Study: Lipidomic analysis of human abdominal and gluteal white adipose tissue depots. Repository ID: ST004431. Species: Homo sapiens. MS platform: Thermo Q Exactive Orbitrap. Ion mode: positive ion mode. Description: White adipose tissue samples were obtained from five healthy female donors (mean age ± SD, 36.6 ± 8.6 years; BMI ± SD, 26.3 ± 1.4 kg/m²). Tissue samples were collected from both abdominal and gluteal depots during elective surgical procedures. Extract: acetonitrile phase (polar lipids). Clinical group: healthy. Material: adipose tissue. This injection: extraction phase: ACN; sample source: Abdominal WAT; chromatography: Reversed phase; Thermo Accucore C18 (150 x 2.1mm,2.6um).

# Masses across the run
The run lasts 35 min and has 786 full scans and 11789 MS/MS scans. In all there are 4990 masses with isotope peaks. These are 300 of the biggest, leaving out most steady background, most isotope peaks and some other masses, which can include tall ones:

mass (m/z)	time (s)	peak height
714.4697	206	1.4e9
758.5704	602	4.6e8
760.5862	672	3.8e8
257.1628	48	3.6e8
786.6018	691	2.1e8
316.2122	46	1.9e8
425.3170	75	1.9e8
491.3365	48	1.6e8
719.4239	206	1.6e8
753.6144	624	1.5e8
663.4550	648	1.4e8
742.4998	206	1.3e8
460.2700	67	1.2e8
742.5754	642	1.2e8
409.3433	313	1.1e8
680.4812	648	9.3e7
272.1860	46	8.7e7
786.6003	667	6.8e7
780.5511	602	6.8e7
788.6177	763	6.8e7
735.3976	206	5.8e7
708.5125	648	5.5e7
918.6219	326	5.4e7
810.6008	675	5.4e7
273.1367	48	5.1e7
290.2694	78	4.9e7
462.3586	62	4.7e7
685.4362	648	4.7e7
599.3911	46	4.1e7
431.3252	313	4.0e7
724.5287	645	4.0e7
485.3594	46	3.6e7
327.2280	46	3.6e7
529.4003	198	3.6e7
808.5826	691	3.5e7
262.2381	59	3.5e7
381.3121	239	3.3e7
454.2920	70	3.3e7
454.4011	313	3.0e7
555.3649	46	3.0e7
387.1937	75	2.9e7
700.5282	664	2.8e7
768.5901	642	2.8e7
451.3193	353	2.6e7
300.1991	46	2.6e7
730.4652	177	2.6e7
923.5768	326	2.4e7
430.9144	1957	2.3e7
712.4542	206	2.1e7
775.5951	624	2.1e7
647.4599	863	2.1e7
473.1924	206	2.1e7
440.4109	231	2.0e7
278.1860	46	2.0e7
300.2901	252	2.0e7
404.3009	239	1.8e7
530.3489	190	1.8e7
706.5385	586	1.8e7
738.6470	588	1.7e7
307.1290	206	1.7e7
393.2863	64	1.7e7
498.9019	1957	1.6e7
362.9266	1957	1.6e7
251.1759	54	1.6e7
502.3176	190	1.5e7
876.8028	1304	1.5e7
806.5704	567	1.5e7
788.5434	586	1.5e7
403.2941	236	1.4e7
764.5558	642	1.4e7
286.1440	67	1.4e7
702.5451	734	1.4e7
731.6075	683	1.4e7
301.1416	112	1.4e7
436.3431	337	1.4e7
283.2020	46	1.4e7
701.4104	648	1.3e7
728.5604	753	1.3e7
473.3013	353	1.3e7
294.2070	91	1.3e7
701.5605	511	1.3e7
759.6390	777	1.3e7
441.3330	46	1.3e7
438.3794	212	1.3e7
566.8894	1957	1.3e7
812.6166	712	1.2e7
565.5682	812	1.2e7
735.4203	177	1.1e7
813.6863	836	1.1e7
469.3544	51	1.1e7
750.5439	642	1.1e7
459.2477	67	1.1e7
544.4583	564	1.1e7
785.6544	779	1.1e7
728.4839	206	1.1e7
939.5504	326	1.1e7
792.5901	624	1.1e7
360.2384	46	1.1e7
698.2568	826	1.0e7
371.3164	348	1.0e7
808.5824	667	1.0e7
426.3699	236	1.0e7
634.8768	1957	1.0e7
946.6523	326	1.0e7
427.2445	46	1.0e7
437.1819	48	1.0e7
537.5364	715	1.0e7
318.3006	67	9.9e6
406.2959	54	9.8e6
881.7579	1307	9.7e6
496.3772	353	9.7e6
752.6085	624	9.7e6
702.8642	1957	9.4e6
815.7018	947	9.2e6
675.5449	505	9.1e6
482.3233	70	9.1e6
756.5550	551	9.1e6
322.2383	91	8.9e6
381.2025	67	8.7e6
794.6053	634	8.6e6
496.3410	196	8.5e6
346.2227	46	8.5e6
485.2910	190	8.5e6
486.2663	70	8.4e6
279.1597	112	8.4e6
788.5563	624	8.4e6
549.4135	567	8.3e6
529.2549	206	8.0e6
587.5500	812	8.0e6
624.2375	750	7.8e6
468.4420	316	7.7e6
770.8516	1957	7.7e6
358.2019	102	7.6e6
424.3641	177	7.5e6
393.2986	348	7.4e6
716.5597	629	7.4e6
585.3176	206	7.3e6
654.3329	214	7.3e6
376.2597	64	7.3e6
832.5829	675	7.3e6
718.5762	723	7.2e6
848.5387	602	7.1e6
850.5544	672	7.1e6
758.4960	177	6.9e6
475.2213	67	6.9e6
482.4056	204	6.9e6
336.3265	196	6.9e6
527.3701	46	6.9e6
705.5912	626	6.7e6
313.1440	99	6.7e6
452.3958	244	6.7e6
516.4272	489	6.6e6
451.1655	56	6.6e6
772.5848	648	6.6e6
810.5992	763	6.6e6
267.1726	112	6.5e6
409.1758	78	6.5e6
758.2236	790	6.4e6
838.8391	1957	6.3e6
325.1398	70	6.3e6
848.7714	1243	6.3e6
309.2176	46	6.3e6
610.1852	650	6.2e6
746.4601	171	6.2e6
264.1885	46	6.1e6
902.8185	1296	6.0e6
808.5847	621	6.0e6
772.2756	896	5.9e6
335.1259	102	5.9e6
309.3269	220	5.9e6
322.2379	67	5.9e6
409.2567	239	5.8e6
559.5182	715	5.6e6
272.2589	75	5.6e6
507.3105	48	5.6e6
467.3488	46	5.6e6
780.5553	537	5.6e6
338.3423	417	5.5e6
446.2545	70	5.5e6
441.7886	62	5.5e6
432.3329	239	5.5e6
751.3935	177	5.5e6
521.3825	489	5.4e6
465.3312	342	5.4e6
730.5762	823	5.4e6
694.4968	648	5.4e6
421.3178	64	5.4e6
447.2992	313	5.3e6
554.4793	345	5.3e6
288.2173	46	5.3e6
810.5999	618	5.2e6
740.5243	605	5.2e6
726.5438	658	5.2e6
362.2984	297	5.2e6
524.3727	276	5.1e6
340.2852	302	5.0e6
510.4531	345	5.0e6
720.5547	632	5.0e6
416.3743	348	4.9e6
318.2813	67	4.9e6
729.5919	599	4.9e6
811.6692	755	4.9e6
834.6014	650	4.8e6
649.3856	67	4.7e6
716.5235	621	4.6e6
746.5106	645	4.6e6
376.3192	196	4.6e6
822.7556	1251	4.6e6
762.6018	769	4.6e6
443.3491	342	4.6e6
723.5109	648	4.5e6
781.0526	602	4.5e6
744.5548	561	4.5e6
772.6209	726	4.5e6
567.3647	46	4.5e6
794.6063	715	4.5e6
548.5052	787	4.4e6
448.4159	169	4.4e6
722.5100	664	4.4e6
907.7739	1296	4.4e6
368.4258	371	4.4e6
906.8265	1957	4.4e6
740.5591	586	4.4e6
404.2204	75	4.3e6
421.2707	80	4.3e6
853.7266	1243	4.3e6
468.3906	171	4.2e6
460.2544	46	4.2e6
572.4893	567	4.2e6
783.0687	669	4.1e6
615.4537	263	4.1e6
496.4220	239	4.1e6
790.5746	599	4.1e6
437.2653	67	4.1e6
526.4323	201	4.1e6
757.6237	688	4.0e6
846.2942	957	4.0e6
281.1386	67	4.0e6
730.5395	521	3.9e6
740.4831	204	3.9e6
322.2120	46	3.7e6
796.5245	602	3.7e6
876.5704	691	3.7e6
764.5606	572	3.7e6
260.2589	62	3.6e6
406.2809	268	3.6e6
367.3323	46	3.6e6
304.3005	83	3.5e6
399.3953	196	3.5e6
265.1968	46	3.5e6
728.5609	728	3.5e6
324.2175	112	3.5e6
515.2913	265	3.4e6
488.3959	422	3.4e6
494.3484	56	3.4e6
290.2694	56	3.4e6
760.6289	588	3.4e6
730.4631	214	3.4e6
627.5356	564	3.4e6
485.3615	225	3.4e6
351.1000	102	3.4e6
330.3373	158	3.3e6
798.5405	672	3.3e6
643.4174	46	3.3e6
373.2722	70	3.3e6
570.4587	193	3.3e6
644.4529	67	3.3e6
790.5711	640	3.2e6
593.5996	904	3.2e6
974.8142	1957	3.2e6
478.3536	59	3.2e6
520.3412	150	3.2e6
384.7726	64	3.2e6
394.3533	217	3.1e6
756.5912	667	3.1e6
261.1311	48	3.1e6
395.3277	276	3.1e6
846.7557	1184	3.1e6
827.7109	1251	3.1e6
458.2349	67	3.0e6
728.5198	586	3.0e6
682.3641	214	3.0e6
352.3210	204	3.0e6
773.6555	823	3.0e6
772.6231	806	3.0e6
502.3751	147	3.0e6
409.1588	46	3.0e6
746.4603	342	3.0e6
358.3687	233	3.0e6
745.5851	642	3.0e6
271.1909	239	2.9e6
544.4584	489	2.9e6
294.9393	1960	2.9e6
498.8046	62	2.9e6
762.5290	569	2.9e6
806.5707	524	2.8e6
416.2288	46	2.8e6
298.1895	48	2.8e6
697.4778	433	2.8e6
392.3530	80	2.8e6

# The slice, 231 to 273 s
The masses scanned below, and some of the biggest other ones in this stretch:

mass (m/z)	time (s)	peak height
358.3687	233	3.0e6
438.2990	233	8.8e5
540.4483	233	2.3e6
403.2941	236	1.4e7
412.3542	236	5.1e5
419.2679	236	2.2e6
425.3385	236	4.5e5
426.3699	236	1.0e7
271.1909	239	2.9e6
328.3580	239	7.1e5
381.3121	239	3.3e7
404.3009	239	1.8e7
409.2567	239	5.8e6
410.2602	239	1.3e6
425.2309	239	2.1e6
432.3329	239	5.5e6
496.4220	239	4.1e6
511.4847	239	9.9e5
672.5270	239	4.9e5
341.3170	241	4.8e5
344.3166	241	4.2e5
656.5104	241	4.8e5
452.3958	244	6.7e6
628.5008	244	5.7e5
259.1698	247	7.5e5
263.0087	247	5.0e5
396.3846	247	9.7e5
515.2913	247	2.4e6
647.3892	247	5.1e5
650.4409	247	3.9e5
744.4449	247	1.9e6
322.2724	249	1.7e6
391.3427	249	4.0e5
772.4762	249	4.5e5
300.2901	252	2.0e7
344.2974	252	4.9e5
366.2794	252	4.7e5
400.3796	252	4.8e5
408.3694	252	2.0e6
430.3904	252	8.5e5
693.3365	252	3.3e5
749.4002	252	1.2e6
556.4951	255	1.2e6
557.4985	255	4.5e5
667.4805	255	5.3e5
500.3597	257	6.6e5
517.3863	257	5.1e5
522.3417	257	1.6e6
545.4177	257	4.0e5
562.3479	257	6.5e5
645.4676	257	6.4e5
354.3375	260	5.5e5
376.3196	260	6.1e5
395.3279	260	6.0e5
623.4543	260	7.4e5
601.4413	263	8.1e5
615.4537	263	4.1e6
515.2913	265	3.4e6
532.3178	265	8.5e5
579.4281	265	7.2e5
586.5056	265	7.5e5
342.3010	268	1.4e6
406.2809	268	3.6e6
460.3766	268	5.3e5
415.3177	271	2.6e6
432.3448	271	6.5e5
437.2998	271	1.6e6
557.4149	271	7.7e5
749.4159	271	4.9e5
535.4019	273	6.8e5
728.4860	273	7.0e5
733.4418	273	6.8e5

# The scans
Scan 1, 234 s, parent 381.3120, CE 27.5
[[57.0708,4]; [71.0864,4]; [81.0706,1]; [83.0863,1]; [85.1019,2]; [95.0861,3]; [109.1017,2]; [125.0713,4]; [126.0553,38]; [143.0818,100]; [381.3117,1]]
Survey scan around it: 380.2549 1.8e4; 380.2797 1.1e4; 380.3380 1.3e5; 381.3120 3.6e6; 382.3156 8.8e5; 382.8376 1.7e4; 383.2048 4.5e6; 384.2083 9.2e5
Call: Likely formula C22H40N2O3 ([M+H]+, ion C22H41N2O3+). Estimated probability 0.80.
Assigned peaks:
  381.3117 = C22H41N2O3+ (precursor)
  143.0818 = C6H11N2O2+
  126.0553 = C6H8NO2+
Chance of each structure for C22H40N2O3 [M+H]+:
  CCCCCCCCCCCCCCCC(=O)NCCN1C(=O)CCC1=O (in silico) 0.22
  other 0.78

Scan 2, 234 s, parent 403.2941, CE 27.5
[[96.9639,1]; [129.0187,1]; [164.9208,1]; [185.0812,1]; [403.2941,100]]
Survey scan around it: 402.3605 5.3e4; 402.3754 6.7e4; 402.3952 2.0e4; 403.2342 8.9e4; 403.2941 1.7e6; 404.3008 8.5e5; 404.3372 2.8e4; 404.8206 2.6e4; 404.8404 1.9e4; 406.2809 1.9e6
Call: Appears at about the same time as scan 1, and together they fit one molecule, C22H40N2O3, as [M+H]+ there and [M+Na]+ here. That would make the ion C22H40N2NaO3+.

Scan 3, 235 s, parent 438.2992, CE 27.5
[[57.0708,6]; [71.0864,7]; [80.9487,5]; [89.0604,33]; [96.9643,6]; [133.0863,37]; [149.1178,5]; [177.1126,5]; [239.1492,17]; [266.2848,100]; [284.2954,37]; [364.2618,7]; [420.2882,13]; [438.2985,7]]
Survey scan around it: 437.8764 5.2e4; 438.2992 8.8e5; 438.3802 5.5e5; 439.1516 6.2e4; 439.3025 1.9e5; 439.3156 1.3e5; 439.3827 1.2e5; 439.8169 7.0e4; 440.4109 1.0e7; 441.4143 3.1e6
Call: [M+H]+ of C21H44NO6P. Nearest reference: LPE O-16:1; the fit is partial. Double-bond position and branching are not determined. (ether lysophosphatidylethanolamine).
Assigned peaks:
  438.2985 = C21H45NO6P+ (precursor)
  284.2954 = C18H38NO+
  266.2848 = C18H36N+

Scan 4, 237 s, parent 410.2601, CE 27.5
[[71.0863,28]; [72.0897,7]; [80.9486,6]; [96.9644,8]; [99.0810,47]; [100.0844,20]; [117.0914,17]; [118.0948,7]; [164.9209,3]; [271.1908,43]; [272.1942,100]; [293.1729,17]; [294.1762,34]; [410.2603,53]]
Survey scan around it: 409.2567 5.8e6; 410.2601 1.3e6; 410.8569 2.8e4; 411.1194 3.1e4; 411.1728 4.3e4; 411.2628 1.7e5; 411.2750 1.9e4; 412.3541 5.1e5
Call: Composition C21H38NaO6+; not identified further. What was isolated is the M+1 isotope of that ion.

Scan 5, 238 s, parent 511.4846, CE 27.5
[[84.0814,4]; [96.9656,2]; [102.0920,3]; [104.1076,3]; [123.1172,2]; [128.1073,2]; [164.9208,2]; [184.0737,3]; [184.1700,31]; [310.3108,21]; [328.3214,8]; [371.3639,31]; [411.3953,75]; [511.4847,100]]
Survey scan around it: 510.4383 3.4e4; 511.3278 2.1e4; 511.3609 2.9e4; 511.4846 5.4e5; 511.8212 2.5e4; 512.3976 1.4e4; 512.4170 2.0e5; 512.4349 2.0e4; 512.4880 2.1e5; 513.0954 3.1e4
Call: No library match. Formula candidates: C31H63N2O3+, score 0.66. The first would be C31H62N2O3 as [M+H]+. Assuming C31H63N2O3+: fragment formulas: 411.3953 C25H51N2O2+, 371.3639 C22H47N2O2+, 328.3214 C20H42NO2+, 310.3108 C20H40NO+, 184.1700 C11H22NO+, 104.1076 C5H14NO+, 102.0920 C5H12NO+, 84.0814 C5H10N+.

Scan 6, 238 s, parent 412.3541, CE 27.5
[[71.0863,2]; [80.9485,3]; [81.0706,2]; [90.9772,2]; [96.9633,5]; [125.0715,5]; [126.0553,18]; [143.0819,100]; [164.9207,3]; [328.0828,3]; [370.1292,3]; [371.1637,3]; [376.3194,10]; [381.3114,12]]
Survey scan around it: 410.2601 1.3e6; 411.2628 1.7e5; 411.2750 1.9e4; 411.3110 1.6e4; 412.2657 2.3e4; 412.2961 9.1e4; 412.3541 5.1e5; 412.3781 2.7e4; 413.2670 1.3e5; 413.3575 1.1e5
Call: Ion formula probably C23H46N3O3+. Estimated probability 0.53.
Assigned peaks:
  143.0819 = C6H11N2O2+
  126.0553 = C6H8NO2+
  125.0715 = C6H9N2O+

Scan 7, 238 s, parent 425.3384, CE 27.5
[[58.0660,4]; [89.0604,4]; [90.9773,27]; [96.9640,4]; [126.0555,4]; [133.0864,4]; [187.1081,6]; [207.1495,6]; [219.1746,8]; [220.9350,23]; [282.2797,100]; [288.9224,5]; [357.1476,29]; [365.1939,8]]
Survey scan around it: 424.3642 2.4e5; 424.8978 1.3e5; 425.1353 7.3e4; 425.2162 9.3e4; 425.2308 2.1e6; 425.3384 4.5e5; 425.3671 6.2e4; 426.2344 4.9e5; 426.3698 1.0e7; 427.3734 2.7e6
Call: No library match. Formula candidates: C24H45N2O4+, score 0.37. The spectrum may be mixed.

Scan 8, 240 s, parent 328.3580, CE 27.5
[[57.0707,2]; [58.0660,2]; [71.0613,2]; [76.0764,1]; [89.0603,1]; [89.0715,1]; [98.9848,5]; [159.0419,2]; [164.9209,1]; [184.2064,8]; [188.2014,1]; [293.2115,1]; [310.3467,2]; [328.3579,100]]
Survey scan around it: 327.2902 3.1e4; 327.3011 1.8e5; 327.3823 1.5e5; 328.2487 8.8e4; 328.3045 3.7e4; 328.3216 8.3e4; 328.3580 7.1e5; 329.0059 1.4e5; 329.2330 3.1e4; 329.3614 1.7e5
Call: Ion formula probably C21H46NO+.

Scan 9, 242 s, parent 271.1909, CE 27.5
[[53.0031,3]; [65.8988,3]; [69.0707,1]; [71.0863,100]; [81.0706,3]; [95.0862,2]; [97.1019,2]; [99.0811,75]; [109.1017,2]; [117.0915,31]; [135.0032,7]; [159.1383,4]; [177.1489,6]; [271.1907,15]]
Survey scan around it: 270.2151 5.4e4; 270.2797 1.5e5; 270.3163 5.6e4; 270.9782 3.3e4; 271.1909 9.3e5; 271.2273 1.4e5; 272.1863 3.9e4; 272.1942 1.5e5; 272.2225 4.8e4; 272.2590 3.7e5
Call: Composition C15H27O4+; not identified further. Estimated probability 0.97.
Assigned peaks:
  271.1907 = C15H27O4+ (precursor)
  177.1489 = C9H21O3+ (loss of C6H6O)
  159.1383 = C9H19O2+
  117.0915 = C6H13O2+
  99.0811 = C6H11O+
  71.0863 = C5H11+
Chance of each structure:
  2,3-dihexanoyl-glycerol, CCCCCC(=O)OCC(CO)OC(=O)CCCCC as [M+H-H2O]+ 0.12
  3-hexanoyloxyprop-2-enyl hexanoate, CCCCCC(=O)OC=CCOC(=O)CCCCC as [M+H]+ 0.09
  other 0.79

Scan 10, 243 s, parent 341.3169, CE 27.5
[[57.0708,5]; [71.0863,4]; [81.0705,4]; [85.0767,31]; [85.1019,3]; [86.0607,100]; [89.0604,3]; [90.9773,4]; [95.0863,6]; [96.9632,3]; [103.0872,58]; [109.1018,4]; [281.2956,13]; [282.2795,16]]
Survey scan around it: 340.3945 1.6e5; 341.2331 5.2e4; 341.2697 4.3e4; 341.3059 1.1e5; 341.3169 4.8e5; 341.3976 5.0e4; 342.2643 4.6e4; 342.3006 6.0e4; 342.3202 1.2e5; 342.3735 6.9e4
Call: Likely formula C20H40N2O2 ([M+H]+, ion C20H41N2O2+). Estimated probability 0.96.
Assigned peaks:
  282.2795 = C18H36NO+ (loss of C2H5NO)
  281.2956 = C18H37N2+ (loss of C2H4O2)
  109.1018 = C8H13+
  103.0872 = C4H11N2O+
  95.0863 = C7H11+
  86.0607 = C4H8NO+
  85.0767 = C4H9N2+
  57.0708 = C4H9+
Chance of each structure for C20H40N2O2 [M+H]+:
  CCCCCCCCCCCCCCCC(=O)NCCNC(C)=O (in silico) 0.20
  other 0.80

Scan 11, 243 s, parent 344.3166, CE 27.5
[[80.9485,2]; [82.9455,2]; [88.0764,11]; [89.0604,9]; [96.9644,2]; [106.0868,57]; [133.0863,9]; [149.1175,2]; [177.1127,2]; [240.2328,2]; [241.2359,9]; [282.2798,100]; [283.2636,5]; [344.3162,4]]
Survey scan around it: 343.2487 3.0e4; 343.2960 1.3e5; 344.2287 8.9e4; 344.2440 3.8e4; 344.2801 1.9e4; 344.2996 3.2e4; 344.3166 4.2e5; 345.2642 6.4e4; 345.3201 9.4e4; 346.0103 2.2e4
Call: Likely formula C20H41NO3 ([M+H]+, ion C20H42NO3+). Estimated probability 0.99.
Assigned peaks:
  344.3162 = C20H42NO3+ (precursor)
  283.2636 = C18H35O2+ (loss of C2H7NO)
  282.2798 = C18H36NO+ (loss of C2H6O2)
  106.0868 = C4H12NO2+
  88.0764 = C4H10NO+
Chance of each structure for C20H41NO3 [M+H]+:
  N-[2-(2-hydroxyethoxy)ethyl]hexadecanamide, CCCCCCCCCCCCCCCC(=O)NCCOCCO 0.47
  other 0.53

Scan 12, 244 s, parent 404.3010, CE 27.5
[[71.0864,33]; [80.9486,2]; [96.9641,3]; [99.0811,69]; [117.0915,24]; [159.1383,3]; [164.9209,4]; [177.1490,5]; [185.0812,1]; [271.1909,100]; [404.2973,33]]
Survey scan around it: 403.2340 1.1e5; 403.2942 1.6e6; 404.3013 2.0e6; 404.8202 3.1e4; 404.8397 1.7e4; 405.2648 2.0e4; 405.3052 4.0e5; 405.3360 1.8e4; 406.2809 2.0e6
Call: Composition C21H42NO6+; not identified further. Estimated probability 1.00.
Assigned peaks:
  271.1909 = C15H27O4+
  177.1490 = C9H21O3+
  117.0915 = C6H13O2+
  99.0811 = C6H11O+
  71.0864 = C5H11+

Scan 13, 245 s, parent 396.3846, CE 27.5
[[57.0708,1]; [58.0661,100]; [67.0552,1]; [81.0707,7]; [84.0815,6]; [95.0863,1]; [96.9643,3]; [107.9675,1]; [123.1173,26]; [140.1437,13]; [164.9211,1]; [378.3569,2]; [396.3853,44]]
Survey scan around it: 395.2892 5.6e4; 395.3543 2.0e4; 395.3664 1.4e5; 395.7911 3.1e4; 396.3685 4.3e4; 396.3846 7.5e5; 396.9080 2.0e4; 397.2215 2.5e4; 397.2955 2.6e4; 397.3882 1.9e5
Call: [M+H]+ of C25H49NO2; a weak lead is (2,2,6,6-tetramethylpiperidin-4-yl) hexadecanoate, CCCCCCCCCCCCCCCC(=O)OC1CC(C)(C)NC(C)(C)C1 or something close to it. Estimated probability 0.52. Class: Fatty Acyls.
Assigned peaks:
  396.3853 = C25H50NO2+ (precursor)
  140.1437 = C9H18N+
  123.1173 = C9H15+
  84.0815 = C5H10N+
  81.0707 = C6H9+
  58.0661 = C3H8N+
Chance of each structure for C25H49NO2 [M+H]+:
  (2,2,6,6-tetramethylpiperidin-4-yl) hexadecanoate, CCCCCCCCCCCCCCCC(=O)OC1CC(C)(C)NC(C)(C)C1 0.41
  other 0.59

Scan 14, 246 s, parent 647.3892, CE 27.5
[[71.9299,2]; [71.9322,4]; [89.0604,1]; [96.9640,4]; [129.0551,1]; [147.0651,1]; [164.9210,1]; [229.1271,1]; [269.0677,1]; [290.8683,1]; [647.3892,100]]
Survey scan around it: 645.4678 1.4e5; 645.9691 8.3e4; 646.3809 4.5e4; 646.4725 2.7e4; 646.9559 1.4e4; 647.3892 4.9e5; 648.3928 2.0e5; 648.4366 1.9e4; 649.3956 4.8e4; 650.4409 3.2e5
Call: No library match. No formula scored well. By mass alone: 129.0551 C6H9O3+, 89.0604 C4H9O2+. Possible markers: 89.0604 (polyethylene glycol unit).

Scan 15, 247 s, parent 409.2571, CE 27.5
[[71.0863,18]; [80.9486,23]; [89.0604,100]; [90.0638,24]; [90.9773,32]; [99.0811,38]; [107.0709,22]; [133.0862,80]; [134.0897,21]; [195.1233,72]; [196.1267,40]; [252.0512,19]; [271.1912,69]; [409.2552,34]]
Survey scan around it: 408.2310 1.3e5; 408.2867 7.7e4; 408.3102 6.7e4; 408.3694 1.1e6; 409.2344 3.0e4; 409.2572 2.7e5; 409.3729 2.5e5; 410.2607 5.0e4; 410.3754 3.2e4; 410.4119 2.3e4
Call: Appears at about the same time as scan 12, and the two masses fit one molecule, C21H38O6, as [M+NH4]+ there and [M+Na]+ here. [M+Na]+ of C21H38O6; a weak lead is Tricaproin (C6:0), CCCCCC(=O)OCC(COC(=O)CCCCC)OC(=O)CCCCC or something close to it. Estimated probability 0.69. The spectrum may be mixed.
Assigned peaks:
  409.2552 = C21H38NaO6+ (precursor)
  271.1912 = C15H27O4+
  195.1233 = C8H19O5+
  107.0709 = C4H11O3+
  99.0811 = C6H11O+
  71.0863 = C5H11+
Chance of each structure for C21H38O6 [M+Na]+:
  Tricaproin (C6:0), CCCCCC(=O)OCC(COC(=O)CCCCC)OC(=O)CCCCC 0.47
  1,1-di(hexanoyloxy)propyl hexanoate, CCCCCC(=O)OC(CC)(OC(=O)CCCCC)OC(=O)CCCCC 0.03
  other 0.50

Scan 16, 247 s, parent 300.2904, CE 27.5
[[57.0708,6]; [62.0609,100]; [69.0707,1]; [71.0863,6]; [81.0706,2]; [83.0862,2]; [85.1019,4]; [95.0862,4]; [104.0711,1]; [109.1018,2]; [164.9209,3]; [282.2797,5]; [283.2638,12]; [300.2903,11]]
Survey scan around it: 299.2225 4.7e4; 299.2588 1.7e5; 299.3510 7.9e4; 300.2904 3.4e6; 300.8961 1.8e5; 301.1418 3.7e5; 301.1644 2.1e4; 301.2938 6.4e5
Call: [M+H]+ of Palmitoylethanolamide (C18H37NO2); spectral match. CCCCCCCCCCCCCCCC(=O)NCCO Shorthand NAE 16:0. Branching and double-bond position are not determined by this spectrum. Compound class: Carboximidic acids and derivatives.
Assigned peaks:
  300.2903 = C18H38NO2+ (precursor)
  283.2638 = C18H35O2+ (loss of NH3)
  282.2797 = C18H36NO+ (loss of H2O)
  109.1018 = C8H13+
  95.0862 = C7H11+
  85.1019 = C6H13+
  83.0862 = C6H11+
  81.0706 = C6H9+
  71.0863 = C5H11+
  69.0707 = C5H9+
  62.0609 = C2H8NO+
  57.0708 = C4H9+

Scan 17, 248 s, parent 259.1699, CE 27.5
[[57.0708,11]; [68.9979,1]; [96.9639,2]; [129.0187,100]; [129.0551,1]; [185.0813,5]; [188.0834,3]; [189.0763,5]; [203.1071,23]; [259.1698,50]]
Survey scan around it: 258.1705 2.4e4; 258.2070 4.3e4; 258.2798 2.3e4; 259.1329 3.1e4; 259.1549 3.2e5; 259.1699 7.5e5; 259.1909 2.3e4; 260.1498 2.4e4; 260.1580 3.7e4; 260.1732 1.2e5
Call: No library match. No formula scored well. Precursor loses C4H8 to 203.1071.

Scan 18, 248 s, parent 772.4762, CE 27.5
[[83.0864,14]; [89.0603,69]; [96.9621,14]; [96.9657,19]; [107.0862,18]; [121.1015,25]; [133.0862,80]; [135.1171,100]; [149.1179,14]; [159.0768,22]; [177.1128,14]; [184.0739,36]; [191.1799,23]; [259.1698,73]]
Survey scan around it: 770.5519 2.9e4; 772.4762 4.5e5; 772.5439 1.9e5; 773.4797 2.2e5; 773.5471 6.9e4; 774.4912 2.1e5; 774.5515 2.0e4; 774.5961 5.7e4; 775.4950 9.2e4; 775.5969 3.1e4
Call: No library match. No formula scored well. By mass alone: 159.0768 C6H11N2O3+, 149.1179 C7H17O3+, 135.1171 C10H15+, 133.0862 C6H13O3+, 121.1015 C9H13+, 107.0862 C8H11+, 89.0603 C4H9O2+, 83.0864 C6H11+. Possible markers: 133.0862 (polyethylene glycol unit), 89.0603 (polyethylene glycol unit).

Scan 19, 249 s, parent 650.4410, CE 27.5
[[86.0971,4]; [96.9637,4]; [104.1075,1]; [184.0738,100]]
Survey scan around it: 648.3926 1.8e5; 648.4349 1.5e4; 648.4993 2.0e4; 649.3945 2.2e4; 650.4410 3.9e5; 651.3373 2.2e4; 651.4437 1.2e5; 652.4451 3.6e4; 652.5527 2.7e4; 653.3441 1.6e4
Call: Composition C33H65NO9P+; not identified further. Estimated probability 0.98. Class: Glycerophospholipids.
Assigned peaks:
  184.0738 = C5H15NO4P+
  86.0971 = C5H12N+

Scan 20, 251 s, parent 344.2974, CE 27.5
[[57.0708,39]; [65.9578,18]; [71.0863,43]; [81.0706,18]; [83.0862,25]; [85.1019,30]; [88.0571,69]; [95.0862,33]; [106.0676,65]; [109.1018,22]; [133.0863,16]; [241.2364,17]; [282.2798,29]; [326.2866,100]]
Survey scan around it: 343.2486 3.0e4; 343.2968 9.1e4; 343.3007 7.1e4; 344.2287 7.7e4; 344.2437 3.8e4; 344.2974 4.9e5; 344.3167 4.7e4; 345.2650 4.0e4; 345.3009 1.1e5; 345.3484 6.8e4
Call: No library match. No formula scored well. Precursor loses H2O to 326.2866. By mass alone: 133.0863 C6H13O3+, 109.1018 C8H13+, 95.0862 C7H11+, 85.1019 C6H13+, 83.0862 C6H11+, 81.0706 C6H9+, 71.0863 C5H11+. Possible markers: 133.0863 (polyethylene glycol unit).

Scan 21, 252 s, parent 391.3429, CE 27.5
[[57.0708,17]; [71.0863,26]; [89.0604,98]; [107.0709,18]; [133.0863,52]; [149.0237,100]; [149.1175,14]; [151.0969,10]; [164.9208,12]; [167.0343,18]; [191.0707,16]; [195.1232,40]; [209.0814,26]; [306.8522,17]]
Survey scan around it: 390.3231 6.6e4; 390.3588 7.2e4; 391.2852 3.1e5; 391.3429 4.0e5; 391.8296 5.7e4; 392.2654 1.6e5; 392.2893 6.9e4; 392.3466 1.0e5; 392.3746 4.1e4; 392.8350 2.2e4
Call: Composition C22H47O5+; not identified further. Estimated probability 0.98. Class: Organooxygen compounds.
Assigned peaks:
  195.1232 = C8H19O5+
  151.0969 = C6H15O4+
  149.1175 = C7H17O3+
  107.0709 = C4H11O3+
  71.0863 = C5H11+
  57.0708 = C4H9+

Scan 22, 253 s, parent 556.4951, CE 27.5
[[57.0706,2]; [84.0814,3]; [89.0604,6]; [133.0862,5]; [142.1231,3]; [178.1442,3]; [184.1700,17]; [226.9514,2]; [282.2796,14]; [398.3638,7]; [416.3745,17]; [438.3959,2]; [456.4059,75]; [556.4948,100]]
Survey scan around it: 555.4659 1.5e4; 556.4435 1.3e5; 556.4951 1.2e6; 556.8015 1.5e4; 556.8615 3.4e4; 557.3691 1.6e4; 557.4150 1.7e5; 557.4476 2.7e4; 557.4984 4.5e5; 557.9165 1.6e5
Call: Ion formula probably C33H66NO5+. Estimated probability 0.89.
Assigned peaks:
  556.4948 = C33H66NO5+ (precursor)
  456.4059 = C27H54NO4+
  416.3745 = C24H50NO4+
  398.3638 = C24H48NO3+
  282.2796 = C18H36NO+
  184.1700 = C11H22NO+
  142.1231 = C8H16NO+
  84.0814 = C5H10N+

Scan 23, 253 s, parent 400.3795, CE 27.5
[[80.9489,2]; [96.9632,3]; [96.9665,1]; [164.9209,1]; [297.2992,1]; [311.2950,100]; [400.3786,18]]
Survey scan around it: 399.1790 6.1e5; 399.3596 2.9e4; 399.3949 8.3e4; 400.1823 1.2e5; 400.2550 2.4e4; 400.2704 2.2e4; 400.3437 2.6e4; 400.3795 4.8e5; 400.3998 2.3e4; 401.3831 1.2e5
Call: Composition C24H50NO3+; not identified further. Estimated probability 0.96.
Assigned peaks:
  400.3786 = C24H50NO3+ (precursor)
  311.2950 = C20H39O2+ (loss of C4H11NO)

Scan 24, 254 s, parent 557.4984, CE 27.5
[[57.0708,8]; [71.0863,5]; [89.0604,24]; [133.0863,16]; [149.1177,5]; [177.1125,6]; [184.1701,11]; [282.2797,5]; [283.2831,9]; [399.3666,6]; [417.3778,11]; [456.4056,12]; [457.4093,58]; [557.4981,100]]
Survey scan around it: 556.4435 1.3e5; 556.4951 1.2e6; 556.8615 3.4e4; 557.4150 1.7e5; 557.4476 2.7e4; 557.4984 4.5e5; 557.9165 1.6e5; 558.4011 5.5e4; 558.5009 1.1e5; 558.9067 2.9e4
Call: Ion formula probably C33H66NO5+. What was isolated is the M+1 isotope of that ion.

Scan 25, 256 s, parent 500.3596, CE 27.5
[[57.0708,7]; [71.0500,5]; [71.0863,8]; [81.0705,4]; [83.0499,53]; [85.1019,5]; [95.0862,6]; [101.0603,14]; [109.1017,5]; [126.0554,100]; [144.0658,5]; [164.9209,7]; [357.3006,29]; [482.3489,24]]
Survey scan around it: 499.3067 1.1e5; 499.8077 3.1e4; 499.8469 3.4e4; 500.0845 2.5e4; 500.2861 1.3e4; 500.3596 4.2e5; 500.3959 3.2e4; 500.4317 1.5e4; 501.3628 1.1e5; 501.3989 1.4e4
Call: Ion formula probably C27H50NO7+. This ion alone may not settle the call. Estimated probability 0.52.
Assigned peaks:
  482.3489 = C27H48NO6+ (loss of H2O)
  357.3006 = C21H41O4+
  144.0658 = C6H10NO3+
  126.0554 = C6H8NO2+
  109.1017 = C8H13+
  101.0603 = C5H9O2+
  95.0862 = C7H11+
  85.1019 = C6H13+
  83.0499 = C5H7O+
  81.0705 = C6H9+
  71.0863 = C5H11+
  71.0500 = C4H7O+
  57.0708 = C4H9+

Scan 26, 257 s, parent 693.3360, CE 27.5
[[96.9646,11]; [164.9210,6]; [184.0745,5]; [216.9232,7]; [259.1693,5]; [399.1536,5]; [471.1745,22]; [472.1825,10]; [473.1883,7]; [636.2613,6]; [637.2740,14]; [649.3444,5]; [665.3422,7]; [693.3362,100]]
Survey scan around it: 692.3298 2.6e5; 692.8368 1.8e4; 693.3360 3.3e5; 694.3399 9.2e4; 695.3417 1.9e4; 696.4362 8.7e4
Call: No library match. No formula scored well. Precursor loses CO to 665.3422, C4H8 to 637.2740.

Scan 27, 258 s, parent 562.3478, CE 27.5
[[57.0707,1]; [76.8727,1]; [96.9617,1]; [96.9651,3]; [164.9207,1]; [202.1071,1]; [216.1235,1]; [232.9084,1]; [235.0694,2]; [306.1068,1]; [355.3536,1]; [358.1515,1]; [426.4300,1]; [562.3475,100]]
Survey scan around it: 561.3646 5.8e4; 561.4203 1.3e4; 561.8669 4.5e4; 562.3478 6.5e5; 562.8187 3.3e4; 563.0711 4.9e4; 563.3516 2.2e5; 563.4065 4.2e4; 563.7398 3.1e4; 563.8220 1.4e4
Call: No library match. No formula scored well. By mass alone: 57.0707 C4H9+.

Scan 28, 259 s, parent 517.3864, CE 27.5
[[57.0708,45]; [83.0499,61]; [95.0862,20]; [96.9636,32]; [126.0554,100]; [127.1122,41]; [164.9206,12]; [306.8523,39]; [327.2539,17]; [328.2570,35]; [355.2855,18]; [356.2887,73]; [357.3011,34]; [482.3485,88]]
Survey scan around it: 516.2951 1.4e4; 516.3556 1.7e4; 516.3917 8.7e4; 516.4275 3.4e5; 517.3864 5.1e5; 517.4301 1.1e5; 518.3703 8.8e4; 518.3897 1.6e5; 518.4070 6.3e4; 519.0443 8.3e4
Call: Elutes with scan 25, and together they fit one molecule, C27H49NO7, as [M+H]+ there and [M+NH4]+ here. Without that clue: Ion formula probably C30H54NaO5+. This spectrum alone may not be enough to confirm it.

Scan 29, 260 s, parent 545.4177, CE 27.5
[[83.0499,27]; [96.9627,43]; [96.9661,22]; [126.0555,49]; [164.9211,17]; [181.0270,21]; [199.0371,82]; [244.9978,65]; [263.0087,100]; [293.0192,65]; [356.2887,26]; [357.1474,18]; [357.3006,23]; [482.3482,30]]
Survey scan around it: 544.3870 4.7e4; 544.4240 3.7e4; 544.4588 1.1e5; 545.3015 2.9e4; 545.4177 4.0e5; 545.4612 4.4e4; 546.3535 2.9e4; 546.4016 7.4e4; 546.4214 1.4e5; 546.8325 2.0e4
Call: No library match. No formula scored well. By mass alone: 126.0555 C6H8NO2+, 83.0499 C5H7O+.

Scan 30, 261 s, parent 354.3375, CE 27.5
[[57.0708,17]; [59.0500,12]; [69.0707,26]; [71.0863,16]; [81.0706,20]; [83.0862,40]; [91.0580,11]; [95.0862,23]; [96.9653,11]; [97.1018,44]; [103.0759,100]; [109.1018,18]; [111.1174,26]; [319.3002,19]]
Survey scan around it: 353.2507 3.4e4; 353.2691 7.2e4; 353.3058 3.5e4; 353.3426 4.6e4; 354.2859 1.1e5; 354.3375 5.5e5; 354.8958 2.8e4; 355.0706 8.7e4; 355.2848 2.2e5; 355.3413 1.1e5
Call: Composition C22H44NO2+; not identified further. Estimated probability 0.99.
Assigned peaks:
  319.3002 = C22H39O+ (loss of H2O + NH3)
  111.1174 = C8H15+
  109.1018 = C8H13+
  103.0759 = C5H11O2+
  97.1018 = C7H13+
  95.0862 = C7H11+
  83.0862 = C6H11+
  81.0706 = C6H9+
  71.0863 = C5H11+
  69.0707 = C5H9+
  59.0500 = C3H7O+
  57.0708 = C4H9+

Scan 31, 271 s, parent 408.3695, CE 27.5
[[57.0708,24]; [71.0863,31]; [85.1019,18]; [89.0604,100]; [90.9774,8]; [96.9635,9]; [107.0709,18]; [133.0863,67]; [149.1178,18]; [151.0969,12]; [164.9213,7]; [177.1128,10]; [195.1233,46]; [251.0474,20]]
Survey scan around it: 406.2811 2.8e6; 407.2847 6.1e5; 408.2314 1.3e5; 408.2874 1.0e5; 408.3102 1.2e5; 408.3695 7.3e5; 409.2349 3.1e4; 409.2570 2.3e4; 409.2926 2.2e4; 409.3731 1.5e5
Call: [M+NH4]+ of C22H46O5; a weak lead is 2-[2-[2-(2-tetradecoxyethoxy)ethoxy]ethoxy]ethanol, CCCCCCCCCCCCCCOCCOCCOCCOCCO or something close to it. Estimated probability 0.66. Class: Organooxygen compounds.
Assigned peaks:
  195.1233 = C8H19O5+
  151.0969 = C6H15O4+
  149.1178 = C7H17O3+
  107.0709 = C4H11O3+
  85.1019 = C6H13+
  71.0863 = C5H11+
  57.0708 = C4H9+

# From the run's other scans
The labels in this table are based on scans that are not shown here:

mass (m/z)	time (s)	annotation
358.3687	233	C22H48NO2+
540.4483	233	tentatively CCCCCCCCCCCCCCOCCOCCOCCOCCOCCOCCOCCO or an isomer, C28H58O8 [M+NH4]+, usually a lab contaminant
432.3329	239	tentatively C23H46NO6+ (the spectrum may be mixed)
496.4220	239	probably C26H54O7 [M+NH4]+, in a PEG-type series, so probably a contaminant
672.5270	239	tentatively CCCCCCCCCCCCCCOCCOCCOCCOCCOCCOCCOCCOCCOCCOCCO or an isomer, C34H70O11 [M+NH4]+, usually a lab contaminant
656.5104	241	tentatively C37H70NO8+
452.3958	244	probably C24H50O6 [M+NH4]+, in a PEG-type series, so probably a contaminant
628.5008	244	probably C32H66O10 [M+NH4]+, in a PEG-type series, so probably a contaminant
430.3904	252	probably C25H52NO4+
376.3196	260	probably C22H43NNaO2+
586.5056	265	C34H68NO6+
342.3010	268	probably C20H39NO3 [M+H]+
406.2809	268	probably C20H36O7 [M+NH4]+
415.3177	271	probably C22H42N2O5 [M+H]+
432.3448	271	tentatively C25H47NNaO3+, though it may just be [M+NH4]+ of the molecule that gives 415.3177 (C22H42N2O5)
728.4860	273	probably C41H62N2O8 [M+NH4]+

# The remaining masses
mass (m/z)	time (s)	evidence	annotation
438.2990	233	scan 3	tentatively LPE O-16:1 or an isomer, C21H44NO6P [M+H]+
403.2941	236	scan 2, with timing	probably [M+Na]+ of the molecule that gives 381.3121 (C22H40N2O3)
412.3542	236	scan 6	tentatively C23H46N3O3+
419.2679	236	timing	probably [M+K]+ of the molecule that gives 381.3121 (C22H40N2O3)
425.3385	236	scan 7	no label
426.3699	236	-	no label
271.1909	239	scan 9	C15H27O4+
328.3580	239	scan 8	tentatively C21H46NO+
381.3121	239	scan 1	probably C22H40N2O3 [M+H]+
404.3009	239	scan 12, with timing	probably [M+NH4]+ of the molecule that gives 409.2567 (tentatively Tricaproin (C6:0) or an isomer), often an added standard
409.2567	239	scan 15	tentatively Tricaproin (C6:0) or an isomer, C21H38O6 [M+Na]+ (the spectrum may be mixed), often an added standard
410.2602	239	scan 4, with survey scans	probably an isotope peak of 409.2567
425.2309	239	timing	probably [M+K]+ of the molecule that gives 409.2567 (tentatively Tricaproin (C6:0) or an isomer), often an added standard
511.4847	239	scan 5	no label
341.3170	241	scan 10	probably C20H40N2O2 [M+H]+
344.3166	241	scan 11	probably C20H41NO3 [M+H]+
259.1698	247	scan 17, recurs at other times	no label (perhaps background, or a peak's tail)
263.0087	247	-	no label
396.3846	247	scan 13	tentatively (2,2,6,6-tetramethylpiperidin-4-yl) hexadecanoate or an isomer, C25H49NO2 [M+H]+
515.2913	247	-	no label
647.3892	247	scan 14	no label
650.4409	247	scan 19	C33H65NO9P+
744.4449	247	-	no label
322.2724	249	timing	probably [M+Na]+ of the molecule that gives 300.2901 (putatively Palmitoylethanolamide or an isomer)
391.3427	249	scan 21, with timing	probably [M+H]+ of the molecule that gives 408.3694 (C22H46O5), usually a lab contaminant
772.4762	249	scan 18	no label
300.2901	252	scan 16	putatively Palmitoylethanolamide or an isomer, C18H37NO2 [M+H]+
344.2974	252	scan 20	no label
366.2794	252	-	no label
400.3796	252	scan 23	C24H50NO3+
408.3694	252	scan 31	tentatively 2-[2-[2-(2-tetradecoxyethoxy)ethoxy]ethoxy]ethanol or an isomer, C22H46O5 [M+NH4]+, usually a lab contaminant
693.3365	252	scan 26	no label
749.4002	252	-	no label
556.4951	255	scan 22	tentatively C33H66NO5+
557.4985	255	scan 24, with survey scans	probably an isotope peak of 556.4951
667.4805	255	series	likely a PEG-type polymer or detergent, one of a series with steps of C2H4O
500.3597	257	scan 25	tentatively C27H50NO7+
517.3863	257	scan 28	tentatively C30H54NaO5+
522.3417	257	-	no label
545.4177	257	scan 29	no label
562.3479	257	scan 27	no label
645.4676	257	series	likely a PEG-type polymer or detergent, one of a series with steps of C2H4O
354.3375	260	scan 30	C22H44NO2+
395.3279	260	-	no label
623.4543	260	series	likely a PEG-type polymer or detergent, one of a series with steps of C2H4O
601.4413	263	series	likely a PEG-type polymer or detergent, one of a series with steps of C2H4O
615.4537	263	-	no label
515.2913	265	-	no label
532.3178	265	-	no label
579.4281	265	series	likely a PEG-type polymer or detergent, one of a series with steps of C2H4O
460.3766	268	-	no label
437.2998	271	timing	probably [M+Na]+ of the molecule that gives 415.3177 (C22H42N2O5)
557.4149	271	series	likely a PEG-type polymer or detergent, one of a series with steps of C2H4O
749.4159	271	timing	probably [M+K]+ of the molecule that gives 728.4860 (C41H62N2O8)
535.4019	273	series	likely a PEG-type polymer or detergent, one of a series with steps of C2H4O
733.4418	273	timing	probably [M+Na]+ of the molecule that gives 728.4860 (C41H62N2O8)

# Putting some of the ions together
- At 239 s, 3 masses probably come from one molecule, tentatively Tricaproin (C6:0) or an isomer (C21H38O6), often an added standard: 409.2567 [M+Na]+, 404.3009 [M+NH4]+ and 425.2309 [M+K]+.
- At 239 s, 3 masses probably come from one molecule, C22H40N2O3: 381.3121 [M+H]+, 403.2941 [M+Na]+ and 419.2679 [M+K]+.
- At 252 s, 2 masses probably come from one molecule, putatively Palmitoylethanolamide or an isomer (C18H37NO2): 300.2901 [M+H]+ and 322.2724 [M+Na]+.
- At 252 s, 2 masses probably come from one molecule, tentatively 2-[2-[2-(2-tetradecoxyethoxy)ethoxy]ethoxy]ethanol or an isomer (C22H46O5), usually a lab contaminant: 408.3694 [M+NH4]+ and 391.3427 [M+H]+.
- At 271 s, 2 masses probably come from one molecule, C22H42N2O5: 415.3177 [M+H]+ and 437.2998 [M+Na]+.
- At 273 s, 3 masses probably come from one molecule, C41H62N2O8: 728.4860 [M+NH4]+, 733.4418 [M+Na]+ and 749.4159 [M+K]+.